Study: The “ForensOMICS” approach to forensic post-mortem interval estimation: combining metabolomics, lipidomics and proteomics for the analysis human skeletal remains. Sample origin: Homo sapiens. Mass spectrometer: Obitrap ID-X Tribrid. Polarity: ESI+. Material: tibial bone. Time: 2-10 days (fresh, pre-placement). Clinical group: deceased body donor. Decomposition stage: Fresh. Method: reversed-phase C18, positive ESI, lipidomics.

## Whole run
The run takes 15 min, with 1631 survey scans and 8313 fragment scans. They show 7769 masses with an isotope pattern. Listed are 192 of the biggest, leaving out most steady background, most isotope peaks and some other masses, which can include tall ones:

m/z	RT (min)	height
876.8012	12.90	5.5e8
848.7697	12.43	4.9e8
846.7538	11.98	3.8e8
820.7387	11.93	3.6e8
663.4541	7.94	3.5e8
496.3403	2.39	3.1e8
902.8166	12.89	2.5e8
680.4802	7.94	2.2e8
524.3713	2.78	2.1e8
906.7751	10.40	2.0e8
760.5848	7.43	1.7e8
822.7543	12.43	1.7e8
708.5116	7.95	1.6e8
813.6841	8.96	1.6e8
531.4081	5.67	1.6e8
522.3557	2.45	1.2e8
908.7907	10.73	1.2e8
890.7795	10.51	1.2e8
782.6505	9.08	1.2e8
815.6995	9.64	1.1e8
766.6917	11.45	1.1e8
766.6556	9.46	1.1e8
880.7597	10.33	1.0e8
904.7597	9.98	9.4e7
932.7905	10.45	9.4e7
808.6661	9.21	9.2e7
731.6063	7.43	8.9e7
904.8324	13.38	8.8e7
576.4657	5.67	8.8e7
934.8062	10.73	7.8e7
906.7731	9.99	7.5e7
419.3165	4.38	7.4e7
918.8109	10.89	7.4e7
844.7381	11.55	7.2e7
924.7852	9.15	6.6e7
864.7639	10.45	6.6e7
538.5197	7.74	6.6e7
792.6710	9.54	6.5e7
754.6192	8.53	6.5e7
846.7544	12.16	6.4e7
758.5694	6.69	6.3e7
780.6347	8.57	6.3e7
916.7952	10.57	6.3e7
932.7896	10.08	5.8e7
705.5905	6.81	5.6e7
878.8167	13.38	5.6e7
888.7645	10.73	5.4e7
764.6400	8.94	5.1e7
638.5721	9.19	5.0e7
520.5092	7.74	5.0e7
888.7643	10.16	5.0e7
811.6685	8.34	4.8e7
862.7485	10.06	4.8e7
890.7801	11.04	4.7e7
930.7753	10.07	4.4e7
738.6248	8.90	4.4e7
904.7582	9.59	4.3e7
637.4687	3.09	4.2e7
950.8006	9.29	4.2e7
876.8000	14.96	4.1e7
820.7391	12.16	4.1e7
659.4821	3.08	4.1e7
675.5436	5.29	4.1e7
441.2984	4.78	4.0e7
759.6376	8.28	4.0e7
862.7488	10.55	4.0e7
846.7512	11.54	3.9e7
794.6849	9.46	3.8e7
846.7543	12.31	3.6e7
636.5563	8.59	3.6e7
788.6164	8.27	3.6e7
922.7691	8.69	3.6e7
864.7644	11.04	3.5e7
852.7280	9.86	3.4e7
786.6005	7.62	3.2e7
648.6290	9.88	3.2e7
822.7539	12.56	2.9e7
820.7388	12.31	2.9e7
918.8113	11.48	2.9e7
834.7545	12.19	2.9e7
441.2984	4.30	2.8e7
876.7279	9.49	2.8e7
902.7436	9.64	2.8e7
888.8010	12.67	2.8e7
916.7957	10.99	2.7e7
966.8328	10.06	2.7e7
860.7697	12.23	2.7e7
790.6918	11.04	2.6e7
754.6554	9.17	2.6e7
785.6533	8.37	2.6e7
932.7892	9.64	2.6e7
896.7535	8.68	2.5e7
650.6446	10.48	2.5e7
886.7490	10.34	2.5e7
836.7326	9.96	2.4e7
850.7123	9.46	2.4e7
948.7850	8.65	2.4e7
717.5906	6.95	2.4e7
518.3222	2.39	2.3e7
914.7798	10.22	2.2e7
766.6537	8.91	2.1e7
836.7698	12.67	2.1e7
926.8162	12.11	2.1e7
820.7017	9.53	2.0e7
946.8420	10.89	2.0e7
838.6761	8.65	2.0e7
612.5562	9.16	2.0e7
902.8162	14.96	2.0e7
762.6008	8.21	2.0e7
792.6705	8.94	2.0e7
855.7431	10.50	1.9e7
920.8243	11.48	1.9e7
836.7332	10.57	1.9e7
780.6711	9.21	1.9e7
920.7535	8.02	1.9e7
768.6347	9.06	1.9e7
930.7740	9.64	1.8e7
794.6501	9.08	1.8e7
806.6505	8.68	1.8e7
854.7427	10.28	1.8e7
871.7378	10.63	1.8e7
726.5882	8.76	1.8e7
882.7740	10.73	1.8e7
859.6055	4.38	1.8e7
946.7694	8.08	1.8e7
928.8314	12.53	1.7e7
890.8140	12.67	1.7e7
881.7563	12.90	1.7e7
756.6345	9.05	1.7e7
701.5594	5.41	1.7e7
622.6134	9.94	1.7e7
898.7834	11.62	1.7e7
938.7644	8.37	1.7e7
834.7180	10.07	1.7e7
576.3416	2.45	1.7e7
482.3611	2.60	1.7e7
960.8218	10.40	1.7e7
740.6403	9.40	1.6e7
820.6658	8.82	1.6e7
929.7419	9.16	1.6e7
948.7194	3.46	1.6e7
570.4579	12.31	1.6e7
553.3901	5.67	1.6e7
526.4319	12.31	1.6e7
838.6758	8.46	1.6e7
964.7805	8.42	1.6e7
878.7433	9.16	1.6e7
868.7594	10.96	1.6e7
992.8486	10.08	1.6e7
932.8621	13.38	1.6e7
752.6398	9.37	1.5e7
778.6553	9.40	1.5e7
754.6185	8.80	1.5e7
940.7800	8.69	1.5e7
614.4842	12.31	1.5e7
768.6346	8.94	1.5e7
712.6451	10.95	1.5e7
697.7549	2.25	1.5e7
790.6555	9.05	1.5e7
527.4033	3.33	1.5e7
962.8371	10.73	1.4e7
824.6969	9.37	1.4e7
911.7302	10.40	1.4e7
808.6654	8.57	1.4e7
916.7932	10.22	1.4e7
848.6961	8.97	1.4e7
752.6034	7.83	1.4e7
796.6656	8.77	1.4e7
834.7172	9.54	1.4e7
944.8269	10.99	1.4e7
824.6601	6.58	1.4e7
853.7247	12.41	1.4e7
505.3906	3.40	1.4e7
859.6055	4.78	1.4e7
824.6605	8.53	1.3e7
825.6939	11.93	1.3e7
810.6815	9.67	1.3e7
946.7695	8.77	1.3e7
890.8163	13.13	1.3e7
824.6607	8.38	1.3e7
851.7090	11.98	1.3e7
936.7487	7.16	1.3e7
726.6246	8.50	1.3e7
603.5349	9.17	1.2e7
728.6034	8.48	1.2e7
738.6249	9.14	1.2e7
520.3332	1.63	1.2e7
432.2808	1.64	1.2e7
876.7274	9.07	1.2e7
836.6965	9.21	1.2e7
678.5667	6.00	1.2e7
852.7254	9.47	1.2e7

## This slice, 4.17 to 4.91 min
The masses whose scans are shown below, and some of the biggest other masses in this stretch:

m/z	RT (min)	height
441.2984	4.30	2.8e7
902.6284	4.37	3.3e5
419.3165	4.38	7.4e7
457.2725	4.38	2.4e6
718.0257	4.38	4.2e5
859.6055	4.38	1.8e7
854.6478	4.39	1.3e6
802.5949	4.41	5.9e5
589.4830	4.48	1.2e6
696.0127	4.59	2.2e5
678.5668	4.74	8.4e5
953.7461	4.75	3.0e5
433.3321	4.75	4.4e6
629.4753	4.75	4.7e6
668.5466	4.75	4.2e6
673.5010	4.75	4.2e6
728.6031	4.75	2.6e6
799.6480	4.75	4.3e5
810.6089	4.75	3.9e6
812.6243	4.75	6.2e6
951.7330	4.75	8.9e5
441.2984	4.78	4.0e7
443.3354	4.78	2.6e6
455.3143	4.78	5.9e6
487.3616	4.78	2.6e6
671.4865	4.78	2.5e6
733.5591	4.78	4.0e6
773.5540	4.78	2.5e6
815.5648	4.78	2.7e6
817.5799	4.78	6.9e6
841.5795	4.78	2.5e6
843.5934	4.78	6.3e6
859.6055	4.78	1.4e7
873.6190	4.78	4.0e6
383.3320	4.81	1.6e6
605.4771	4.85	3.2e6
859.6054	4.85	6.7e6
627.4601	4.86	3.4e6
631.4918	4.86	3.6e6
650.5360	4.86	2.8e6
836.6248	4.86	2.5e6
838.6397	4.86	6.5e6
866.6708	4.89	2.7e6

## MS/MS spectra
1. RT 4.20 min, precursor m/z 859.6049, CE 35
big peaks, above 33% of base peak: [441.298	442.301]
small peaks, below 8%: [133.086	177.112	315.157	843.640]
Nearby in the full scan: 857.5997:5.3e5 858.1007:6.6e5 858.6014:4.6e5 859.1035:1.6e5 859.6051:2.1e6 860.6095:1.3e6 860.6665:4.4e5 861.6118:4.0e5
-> Ion formula C52H84NaO8+; adduct and structure open. Class: Benzene and substituted derivatives.

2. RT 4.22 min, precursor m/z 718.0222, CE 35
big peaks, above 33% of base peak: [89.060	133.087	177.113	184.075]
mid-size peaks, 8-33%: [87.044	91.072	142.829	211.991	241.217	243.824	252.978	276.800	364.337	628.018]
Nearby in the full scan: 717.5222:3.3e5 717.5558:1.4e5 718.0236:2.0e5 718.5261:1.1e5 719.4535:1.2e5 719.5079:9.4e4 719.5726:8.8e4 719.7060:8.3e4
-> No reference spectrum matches. Formula: undetermined. Low-mass fragments fit 89.060 C4H9O2+, 87.044 C4H7O2+. Possible markers: 89.060 (polyethylene glycol unit). The spectrum may be mixed.

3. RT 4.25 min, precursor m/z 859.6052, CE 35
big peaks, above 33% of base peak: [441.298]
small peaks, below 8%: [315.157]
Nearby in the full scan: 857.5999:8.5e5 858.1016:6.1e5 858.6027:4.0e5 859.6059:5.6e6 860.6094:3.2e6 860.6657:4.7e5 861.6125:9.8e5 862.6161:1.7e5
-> Ion formula C52H84NaO8+; adduct and structure open. Class: Benzene and substituted derivatives.

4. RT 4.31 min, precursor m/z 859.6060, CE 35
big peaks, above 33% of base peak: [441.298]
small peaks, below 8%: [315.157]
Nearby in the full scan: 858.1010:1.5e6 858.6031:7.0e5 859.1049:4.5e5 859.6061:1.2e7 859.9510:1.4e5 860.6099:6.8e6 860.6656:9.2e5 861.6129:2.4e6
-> Ion formula C52H84NaO8+; adduct and structure open. Class: Benzene and substituted derivatives.

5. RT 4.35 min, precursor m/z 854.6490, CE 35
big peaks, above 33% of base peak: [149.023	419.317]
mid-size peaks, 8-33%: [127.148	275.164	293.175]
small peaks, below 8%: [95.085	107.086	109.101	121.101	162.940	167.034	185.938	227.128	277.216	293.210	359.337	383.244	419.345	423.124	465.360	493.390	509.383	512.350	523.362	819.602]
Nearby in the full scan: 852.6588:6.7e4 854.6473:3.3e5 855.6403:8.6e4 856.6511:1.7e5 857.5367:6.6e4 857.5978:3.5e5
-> Ion C52H88NO8+, likely [2M+NH4]+ of C26H42O4; structure open. Class: Benzene and substituted derivatives. This ion alone may not settle the call.
Peak assignments: 109.101 C8H13+ | 127.148 C9H19+ | 149.023 C8H5O3+ | 167.034 C8H7O4+ | 227.128 C12H19O4+ | 275.164 C17H23O3+ | 293.175 C17H25O4+ | 383.244 C21H35O6+ | 419.317 C26H43O4+

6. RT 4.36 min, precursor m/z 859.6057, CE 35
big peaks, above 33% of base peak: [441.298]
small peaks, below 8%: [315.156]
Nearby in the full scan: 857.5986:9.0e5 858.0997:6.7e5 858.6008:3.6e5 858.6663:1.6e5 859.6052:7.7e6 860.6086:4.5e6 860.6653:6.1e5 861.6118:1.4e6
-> Appears at about the same time as scan 5, and together they fit one molecule, C26H42O4, as [2M+NH4]+ there and [2M+Na]+ here. So this ion is probably C52H84NaO8+.

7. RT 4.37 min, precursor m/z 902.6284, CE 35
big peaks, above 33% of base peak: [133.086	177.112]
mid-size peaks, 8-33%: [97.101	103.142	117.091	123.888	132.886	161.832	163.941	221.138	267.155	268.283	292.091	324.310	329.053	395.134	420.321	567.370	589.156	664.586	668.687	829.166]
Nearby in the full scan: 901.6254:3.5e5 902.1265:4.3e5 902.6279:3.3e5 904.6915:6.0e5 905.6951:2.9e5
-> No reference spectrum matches. Formula: undetermined. Low-mass fragments fit 117.091 C6H13O2+, 97.101 C7H13+. The spectrum may be mixed.

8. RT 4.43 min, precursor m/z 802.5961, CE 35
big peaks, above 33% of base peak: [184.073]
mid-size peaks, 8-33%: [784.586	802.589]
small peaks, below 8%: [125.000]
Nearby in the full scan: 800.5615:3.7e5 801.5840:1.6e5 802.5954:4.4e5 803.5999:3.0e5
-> [M+H]+ of PC 36:2;O, C44H84NO9P.
Peak assignments: 125.000 C2H6O4P+ | 184.073 C5H15NO4P+ | 784.586 C44H83NO8P+ | 802.589 precursor

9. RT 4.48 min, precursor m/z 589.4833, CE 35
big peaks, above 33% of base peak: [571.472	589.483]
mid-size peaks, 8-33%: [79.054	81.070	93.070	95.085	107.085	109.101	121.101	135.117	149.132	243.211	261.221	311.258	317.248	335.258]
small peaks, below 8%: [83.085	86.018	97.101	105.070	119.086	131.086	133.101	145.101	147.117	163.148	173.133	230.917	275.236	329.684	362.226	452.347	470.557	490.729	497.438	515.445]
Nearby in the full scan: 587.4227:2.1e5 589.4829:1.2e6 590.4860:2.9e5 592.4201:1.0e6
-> Ion formula C37H65O5+; adduct and structure open. Class: Glycerolipids.
Peak assignments: 79.054 C6H7+ | 81.070 C6H9+ | 83.085 C6H11+ | 93.070 C7H9+ | 95.085 C7H11+ | 97.101 C7H13+ | 105.070 C8H9+ | 107.085 C8H11+ | 109.101 C8H13+ | 119.086 C9H11+ | 121.101 C9H13+ | 131.086 C10H11+ | 135.117 C10H15+ | 145.101 C11H13+ | 147.117 C11H15+ | 149.132 C11H17+ | 163.148 C12H19+ | 173.133 C13H17+ | 243.211 C18H27+ | 261.221 C18H29O+ | 275.236 C19H31O+ | 311.258 C19H35O3+ | 317.248 C21H33O2+ | 335.258 C21H35O3+ | 515.445 C34H59O3+ | 571.472 C37H63O4+ | 589.483 precursor

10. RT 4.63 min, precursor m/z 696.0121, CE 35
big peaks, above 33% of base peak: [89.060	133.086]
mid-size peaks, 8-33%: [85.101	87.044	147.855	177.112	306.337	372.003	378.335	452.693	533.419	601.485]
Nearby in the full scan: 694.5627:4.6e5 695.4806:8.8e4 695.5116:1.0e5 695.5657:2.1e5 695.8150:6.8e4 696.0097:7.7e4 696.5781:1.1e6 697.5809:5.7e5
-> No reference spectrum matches. Formula: undetermined. Low-mass fragments fit 89.060 C4H9O2+, 87.044 C4H7O2+, 85.101 C6H13+. Possible markers: 89.060 (polyethylene glycol unit). The spectrum may be mixed.

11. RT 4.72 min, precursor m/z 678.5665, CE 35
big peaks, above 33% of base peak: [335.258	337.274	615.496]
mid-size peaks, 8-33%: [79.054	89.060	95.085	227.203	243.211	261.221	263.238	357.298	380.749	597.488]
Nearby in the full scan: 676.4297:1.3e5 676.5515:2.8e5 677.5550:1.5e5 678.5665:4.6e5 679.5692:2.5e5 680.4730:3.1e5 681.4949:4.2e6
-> Ion C41H76NO6+, likely [M+NH4]+ of C41H72O6; structure open. Class: Glycerolipids.
Peak assignments: 79.054 C6H7+ | 95.085 C7H11+ | 243.211 C18H27+ | 261.221 C18H29O+ | 335.258 C21H35O3+ | 337.274 C21H37O3+ | 357.298 C21H41O4+ | 597.488 C39H65O4+ | 615.496 C39H67O5+

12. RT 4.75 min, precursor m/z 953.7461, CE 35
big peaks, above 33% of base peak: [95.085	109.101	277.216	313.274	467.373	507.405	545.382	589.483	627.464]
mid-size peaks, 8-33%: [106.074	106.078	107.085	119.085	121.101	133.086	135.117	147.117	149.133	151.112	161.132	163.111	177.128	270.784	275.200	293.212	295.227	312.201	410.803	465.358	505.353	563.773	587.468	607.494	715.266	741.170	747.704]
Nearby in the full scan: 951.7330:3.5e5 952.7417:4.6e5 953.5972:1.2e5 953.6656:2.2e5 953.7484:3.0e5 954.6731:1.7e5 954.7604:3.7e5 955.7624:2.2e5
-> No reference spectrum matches. Formula: undetermined. Low-mass fragments fit 161.132 C12H17+, 151.112 C10H15O+, 149.133 C11H17+, 147.117 C11H15+, 135.117 C10H15+, 121.101 C9H13+, 119.085 C9H11+, 109.101 C8H13+, 107.085 C8H11+, 95.085 C7H11+. The spectrum may be mixed.

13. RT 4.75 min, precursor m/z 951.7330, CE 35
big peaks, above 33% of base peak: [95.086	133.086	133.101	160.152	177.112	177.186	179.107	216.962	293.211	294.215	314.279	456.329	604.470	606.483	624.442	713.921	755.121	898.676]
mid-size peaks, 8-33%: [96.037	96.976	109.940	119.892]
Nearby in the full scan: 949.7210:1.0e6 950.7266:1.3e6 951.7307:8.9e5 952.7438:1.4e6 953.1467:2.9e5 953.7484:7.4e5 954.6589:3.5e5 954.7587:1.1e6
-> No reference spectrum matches. Formula: undetermined. Low-mass fragments fit 95.086 C7H11+.

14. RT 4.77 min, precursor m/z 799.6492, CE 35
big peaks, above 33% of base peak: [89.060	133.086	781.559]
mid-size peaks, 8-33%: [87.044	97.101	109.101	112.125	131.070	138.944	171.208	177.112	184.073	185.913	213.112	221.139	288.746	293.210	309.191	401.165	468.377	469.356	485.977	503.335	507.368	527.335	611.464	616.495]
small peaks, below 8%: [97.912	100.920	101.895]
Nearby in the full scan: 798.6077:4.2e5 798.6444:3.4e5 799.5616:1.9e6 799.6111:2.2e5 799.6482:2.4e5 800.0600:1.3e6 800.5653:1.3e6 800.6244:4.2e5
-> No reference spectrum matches. Formula: undetermined. Low-mass fragments fit 131.070 C6H11O3+, 109.101 C8H13+, 97.101 C7H13+, 89.060 C4H9O2+, 87.044 C4H7O2+. Possible markers: 89.060 (polyethylene glycol unit). The spectrum may be mixed.

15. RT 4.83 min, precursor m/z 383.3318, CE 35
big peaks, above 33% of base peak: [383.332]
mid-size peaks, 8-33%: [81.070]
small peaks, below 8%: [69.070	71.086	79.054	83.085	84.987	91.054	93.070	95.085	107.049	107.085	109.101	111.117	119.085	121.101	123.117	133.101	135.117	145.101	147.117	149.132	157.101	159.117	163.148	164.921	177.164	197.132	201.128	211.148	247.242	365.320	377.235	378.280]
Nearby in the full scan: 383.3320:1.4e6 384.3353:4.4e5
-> Ion formula C27H43O+; adduct and structure open. Class: Steroids and steroid derivatives.
Peak assignments: 69.070 C5H9+ | 71.086 C5H11+ | 79.054 C6H7+ | 81.070 C6H9+ | 83.085 C6H11+ | 91.054 C7H7+ | 93.070 C7H9+ | 95.085 C7H11+ | 107.049 C7H7O+ | 107.085 C8H11+ | 109.101 C8H13+ | 119.085 C9H11+ | 121.101 C9H13+ | 123.117 C9H15+ | 135.117 C10H15+ | 145.101 C11H13+ | 147.117 C11H15+ | 157.101 C12H13+ | 159.117 C12H15+ | 163.148 C12H19+ | 177.164 C13H21+ | 201.128 C14H17O+ | 211.148 C16H19+ | 247.242 C18H31+ | 365.320 C27H41+ | 383.332 precursor

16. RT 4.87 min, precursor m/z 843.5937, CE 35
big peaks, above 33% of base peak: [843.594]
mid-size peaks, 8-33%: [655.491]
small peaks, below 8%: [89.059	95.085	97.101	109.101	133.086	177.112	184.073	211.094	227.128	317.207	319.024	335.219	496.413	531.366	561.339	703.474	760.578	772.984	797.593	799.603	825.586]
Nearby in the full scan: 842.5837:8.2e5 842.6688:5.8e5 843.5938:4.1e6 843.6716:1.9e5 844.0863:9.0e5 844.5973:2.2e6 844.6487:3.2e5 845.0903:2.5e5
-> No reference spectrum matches. Formula: undetermined. Low-mass fragments fit 109.101 C8H13+, 97.101 C7H13+, 95.085 C7H11+, 89.059 C4H9O2+. Possible markers: 89.059 (polyethylene glycol unit).

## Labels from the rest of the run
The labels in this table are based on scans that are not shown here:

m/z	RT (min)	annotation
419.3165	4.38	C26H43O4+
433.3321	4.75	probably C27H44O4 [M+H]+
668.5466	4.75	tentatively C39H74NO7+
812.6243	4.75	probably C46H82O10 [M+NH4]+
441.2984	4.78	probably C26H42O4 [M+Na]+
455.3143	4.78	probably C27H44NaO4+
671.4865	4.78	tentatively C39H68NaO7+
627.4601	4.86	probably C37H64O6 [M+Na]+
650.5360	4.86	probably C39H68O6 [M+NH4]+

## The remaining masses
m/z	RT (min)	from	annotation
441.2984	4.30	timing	probably [M+Na]+ of the molecule that gives 419.3165 (C26H42O4)
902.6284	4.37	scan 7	not assigned
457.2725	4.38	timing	probably [M+K]+ of the molecule that gives 419.3165 (C26H42O4)
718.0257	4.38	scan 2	not assigned
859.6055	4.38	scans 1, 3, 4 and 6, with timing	probably [2M+Na]+ of the molecule that gives 854.6478 (C26H42O4)
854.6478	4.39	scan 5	probably C26H42O4 [2M+NH4]+
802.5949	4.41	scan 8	PC 36:2;O, C44H84NO9P [M+H]+
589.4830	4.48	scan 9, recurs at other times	C37H65O5+ (perhaps background, or a peak's tail)
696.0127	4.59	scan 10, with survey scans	probably an isotope peak of 695.5114
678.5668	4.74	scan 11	probably C41H72O6 [M+NH4]+
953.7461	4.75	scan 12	not assigned
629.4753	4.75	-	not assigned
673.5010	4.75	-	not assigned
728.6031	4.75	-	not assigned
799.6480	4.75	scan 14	not assigned
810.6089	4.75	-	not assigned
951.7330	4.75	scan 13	not assigned
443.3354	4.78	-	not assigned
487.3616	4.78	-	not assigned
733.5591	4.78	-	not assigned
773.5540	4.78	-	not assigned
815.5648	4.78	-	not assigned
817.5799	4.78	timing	probably [M+Na]+ of the molecule that gives 812.6243 (C46H82O10)
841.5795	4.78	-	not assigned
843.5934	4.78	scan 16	not assigned
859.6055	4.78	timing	probably [2M+Na]+ of the molecule that gives 441.2984 (C26H42O4)
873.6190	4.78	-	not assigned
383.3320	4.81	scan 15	C27H43O+
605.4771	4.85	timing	probably [M+H]+ of the molecule that gives 627.4601 (C37H64O6)
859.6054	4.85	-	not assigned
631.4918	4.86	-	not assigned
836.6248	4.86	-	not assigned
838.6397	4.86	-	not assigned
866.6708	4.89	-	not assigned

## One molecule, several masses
- At 4.38 min, 3 masses probably come from one molecule, C26H42O4: 419.3165 [M+H]+, 441.2984 [M+Na]+ and 457.2725 [M+K]+.
- At 4.39 min, 2 masses probably come from one molecule, C26H42O4: 854.6478 [2M+NH4]+ and 859.6055 [2M+Na]+.
- At 4.75 min, 2 masses probably come from one molecule, C46H82O10: 812.6243 [M+NH4]+ and 817.5799 [M+Na]+.
- At 4.78 min, 2 masses probably come from one molecule, C26H42O4: 441.2984 [M+Na]+ and 859.6055 [2M+Na]+.
- At 4.86 min, 2 masses probably come from one molecule, C37H64O6: 627.4601 [M+Na]+ and 605.4771 [M+H]+.